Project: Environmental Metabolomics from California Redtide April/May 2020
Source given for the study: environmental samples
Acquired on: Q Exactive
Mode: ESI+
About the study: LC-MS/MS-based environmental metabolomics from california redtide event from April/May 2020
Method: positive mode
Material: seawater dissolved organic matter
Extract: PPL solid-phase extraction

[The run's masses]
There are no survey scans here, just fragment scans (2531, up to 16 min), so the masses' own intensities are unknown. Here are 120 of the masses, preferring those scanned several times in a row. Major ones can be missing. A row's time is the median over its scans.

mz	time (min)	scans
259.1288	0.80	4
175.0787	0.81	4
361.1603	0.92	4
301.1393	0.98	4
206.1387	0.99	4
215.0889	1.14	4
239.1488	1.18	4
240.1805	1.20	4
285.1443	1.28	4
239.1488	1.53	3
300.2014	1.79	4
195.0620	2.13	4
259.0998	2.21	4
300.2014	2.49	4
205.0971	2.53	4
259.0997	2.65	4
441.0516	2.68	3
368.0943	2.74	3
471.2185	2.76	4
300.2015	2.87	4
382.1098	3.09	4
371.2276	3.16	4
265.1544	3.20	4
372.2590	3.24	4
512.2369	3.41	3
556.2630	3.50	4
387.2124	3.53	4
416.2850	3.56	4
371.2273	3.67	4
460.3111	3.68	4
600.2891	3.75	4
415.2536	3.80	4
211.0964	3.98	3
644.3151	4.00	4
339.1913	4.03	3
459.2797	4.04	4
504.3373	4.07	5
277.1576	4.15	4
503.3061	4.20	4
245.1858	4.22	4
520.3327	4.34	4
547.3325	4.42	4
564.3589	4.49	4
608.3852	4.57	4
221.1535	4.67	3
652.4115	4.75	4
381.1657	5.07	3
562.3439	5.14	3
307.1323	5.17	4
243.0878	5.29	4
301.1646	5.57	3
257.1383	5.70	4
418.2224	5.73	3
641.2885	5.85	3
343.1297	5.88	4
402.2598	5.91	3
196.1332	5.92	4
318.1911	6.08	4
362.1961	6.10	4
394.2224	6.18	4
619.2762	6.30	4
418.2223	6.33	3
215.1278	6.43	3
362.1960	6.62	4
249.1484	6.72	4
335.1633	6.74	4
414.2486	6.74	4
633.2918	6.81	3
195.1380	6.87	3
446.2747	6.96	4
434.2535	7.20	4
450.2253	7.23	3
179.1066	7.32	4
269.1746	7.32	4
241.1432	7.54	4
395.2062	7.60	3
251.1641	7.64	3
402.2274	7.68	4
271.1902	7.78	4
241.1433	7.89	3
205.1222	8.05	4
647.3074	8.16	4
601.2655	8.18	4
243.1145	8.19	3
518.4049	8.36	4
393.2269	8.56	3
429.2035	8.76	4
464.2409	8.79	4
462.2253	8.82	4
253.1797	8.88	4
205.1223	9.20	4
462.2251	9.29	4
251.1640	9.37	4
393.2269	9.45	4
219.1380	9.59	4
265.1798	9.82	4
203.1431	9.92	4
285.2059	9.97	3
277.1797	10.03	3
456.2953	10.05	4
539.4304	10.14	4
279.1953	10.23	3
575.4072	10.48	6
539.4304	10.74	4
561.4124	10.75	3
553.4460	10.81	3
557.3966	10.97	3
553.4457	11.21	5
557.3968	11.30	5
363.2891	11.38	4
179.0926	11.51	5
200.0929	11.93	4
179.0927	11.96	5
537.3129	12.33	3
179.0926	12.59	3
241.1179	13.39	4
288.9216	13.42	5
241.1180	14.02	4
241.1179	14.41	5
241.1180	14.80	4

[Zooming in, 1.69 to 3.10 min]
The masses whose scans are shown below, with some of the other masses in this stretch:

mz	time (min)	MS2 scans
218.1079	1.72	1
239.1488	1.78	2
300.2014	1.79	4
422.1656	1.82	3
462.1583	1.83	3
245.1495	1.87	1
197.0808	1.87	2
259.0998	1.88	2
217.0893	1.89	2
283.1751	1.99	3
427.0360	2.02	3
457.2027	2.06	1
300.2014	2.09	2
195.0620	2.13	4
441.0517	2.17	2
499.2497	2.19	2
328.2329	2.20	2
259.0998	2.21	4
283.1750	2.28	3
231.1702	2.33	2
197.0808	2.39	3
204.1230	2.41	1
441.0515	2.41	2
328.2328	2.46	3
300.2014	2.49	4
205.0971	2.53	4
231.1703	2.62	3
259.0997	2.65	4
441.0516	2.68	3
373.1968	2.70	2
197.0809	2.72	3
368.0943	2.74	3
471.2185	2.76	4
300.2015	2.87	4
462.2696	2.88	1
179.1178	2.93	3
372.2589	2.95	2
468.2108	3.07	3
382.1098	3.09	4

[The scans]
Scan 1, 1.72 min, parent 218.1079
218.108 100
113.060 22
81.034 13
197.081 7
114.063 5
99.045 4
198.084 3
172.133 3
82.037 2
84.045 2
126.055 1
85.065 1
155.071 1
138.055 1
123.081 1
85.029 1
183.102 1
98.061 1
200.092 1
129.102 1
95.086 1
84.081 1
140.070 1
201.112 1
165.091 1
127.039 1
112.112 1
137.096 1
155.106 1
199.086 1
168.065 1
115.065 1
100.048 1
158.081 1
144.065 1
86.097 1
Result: Low-mass fragments fit 172.133 C9H18NO2+, 85.065 C5H9O+, 84.045 C4H6NO+.

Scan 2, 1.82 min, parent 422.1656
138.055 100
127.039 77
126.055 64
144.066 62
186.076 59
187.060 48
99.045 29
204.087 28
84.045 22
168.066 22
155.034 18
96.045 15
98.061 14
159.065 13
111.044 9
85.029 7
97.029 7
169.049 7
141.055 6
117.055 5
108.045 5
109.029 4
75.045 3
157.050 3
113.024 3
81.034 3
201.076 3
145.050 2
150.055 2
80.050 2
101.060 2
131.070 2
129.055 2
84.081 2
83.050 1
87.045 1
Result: Fragment formulas: 187.060 C8H11O5+, 186.076 C8H12NO4+, 144.066 C6H10NO3+, 138.055 C7H8NO2+, 127.039 C6H7O3+, 126.055 C6H8NO2+. Composition C17H28NO11+; not identified further. (p = 1.00)

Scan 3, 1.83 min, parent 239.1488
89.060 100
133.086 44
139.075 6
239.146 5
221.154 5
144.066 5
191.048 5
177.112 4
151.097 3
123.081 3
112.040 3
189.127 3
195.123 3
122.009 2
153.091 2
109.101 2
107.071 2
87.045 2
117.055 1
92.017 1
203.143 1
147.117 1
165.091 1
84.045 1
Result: Assigned ions: 139.075 C8H11O2+, 89.060 C4H9O2+. Composition C10H23O6+; not identified further. (p = 1.00) Likely class: Organooxygen compounds. Possibly formed in the source.

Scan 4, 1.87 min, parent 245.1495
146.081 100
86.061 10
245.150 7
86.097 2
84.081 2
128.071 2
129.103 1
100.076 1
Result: Peaks explained: 146.081 C6H12NO3+, 86.061 C4H8NO+. Ion C11H21N2O4+, likely [M+H]+ of C11H20N2O4; structure open. (p = 0.89) Likely class: Carboxylic acids and derivatives.

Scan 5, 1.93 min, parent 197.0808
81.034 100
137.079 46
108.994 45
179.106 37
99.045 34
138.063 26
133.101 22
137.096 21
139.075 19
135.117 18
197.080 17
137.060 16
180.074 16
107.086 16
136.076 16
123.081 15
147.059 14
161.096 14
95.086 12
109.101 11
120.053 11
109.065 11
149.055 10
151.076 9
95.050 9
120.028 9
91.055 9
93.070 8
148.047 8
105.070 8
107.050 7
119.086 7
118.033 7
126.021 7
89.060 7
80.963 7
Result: Composition C10H13O4+; not identified further.

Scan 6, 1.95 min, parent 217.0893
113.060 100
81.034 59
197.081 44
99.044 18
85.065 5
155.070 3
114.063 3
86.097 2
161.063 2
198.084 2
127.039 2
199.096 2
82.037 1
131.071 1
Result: Low-mass fragments fit 113.060 C6H9O2+, 99.044 C5H7O2+, 81.034 C5H5O+.

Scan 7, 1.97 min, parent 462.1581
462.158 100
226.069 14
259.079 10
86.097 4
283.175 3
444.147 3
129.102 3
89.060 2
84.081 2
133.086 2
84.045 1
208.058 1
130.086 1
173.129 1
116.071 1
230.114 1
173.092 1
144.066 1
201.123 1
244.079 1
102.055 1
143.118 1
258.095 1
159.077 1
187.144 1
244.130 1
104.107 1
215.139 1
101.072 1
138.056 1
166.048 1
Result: Ion C17H29NNaO12+, likely [M+Na]+ of C17H29NO12; structure open. (p = 0.96) Likely class: Organooxygen compounds.

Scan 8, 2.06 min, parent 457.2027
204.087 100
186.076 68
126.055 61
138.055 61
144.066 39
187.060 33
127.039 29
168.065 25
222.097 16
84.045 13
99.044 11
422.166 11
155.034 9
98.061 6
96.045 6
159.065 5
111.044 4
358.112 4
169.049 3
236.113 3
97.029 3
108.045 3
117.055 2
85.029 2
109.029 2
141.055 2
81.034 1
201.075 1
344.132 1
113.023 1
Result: Ion C17H33N2O12+, likely [M+NH4]+ of C17H29NO12; structure open. (p = 0.93)

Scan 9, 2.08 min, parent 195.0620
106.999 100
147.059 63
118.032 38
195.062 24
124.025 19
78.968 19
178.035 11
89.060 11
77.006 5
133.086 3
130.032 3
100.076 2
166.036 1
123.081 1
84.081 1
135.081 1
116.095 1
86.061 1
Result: Ion C6H15N2OS2+, likely [M+H]+ of C6H14N2OS2; structure open. (p = 0.99)

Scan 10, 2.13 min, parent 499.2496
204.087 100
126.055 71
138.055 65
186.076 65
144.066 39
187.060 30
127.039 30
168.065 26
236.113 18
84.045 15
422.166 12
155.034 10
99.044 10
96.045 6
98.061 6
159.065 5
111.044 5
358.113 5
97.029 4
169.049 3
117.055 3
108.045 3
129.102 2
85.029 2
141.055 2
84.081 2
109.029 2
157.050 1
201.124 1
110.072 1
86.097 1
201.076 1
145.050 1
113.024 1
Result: Ion C20H39N2O12+, likely [M+NH4]+ of C20H35NO12; structure open. (p = 0.82)

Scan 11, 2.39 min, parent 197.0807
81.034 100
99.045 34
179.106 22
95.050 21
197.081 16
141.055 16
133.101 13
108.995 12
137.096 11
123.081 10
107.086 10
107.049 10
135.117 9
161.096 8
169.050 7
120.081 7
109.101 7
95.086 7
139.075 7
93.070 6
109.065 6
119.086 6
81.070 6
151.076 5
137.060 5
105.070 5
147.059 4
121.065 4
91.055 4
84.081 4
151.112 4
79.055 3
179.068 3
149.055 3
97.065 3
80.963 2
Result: Composition C10H13O4+; not identified further. (p = 0.99)

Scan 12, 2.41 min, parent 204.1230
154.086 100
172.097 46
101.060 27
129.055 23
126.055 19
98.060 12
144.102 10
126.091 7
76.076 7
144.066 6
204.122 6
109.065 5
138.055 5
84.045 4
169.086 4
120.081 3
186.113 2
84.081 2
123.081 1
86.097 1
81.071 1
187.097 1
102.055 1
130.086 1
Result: Composition C9H18NO4+; not identified further. (p = 1.00)

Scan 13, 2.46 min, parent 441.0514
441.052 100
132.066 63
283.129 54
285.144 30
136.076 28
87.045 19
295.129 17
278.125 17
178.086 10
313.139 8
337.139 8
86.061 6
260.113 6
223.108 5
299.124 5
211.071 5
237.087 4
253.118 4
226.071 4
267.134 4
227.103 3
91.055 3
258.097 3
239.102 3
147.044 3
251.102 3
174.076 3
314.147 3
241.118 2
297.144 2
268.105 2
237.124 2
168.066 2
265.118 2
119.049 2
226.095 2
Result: Low-mass fragments fit 136.076 C8H10NO+, 132.066 C5H10NO3+, 87.045 C4H7O2+, 86.061 C4H8NO+. Commonly read as 136.076 (tyrosine immonium), though other structures fit.

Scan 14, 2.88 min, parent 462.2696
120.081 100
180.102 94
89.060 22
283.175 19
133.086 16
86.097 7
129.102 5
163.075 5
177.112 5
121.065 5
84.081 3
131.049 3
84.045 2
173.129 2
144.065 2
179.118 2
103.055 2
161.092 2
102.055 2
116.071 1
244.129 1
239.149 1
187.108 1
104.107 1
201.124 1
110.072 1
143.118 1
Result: Ion formula probably C22H40NO9+. This spectrum alone may not be enough to confirm it. (p = 0.67)

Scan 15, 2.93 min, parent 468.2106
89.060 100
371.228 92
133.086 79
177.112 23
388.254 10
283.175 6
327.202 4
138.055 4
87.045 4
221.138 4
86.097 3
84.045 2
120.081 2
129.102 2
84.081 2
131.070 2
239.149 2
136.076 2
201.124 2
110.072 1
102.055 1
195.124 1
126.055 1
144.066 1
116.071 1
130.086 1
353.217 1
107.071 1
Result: Assigned product ions: 371.228 C16H35O9+, 177.112 C8H17O4+, 89.060 C4H9O2+. [M+NH4]+ of C16H34O12S; best candidate, uncertain: O=S(=O)(O)OCCOCCOCCOCCOCCOCCOCCOCCO. (p = 0.66).
Ranked candidates for C16H34O12S [M+NH4]+: O=S(=O)(O)OCCOCCOCCOCCOCCOCCOCCOCCO: 0.66; not listed: 0.34

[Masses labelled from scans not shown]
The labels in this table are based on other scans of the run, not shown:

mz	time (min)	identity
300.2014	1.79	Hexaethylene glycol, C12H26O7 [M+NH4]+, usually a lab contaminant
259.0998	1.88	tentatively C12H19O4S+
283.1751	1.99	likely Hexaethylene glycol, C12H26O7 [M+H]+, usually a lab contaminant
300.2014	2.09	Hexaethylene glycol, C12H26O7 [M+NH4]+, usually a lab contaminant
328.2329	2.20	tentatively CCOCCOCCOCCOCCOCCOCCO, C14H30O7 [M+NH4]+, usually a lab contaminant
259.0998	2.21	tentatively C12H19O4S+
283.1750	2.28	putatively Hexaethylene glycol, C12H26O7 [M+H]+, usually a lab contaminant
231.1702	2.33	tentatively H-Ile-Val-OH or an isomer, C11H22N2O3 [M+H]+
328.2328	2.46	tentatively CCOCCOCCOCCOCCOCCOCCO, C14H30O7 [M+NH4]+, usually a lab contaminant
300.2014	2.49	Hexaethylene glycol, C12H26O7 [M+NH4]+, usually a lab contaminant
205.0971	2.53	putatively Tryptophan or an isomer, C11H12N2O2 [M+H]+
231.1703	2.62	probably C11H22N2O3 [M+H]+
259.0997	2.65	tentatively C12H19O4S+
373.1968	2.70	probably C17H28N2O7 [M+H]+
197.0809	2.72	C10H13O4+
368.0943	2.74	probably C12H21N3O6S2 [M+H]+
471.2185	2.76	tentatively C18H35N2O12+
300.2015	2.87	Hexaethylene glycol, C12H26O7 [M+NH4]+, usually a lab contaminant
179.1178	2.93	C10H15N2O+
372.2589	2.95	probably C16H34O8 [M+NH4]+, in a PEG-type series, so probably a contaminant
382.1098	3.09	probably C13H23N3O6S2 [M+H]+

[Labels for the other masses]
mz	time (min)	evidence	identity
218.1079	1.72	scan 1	not assigned
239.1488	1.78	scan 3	C10H23O6+
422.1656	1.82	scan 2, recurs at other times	C17H28NO11+ (perhaps background, or a peak's tail)
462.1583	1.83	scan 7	probably C17H29NO12 [M+Na]+
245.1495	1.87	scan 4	probably C11H20N2O4 [M+H]+
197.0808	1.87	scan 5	probably C10H13O4+
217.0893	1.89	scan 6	not assigned
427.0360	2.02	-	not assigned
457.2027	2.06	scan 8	probably C17H29NO12 [M+NH4]+
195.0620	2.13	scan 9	probably C6H14N2OS2 [M+H]+
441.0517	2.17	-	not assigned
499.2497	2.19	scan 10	probably C20H35NO12 [M+NH4]+
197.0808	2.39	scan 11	C10H13O4+
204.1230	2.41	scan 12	C9H18NO4+
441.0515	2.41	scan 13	not assigned
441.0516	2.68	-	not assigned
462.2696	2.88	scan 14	tentatively C22H40NO9+
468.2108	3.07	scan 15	tentatively O=S(=O)(O)OCCOCCOCCOCCOCCOCCOCCOCCO, C16H34O12S [M+NH4]+, usually a lab contaminant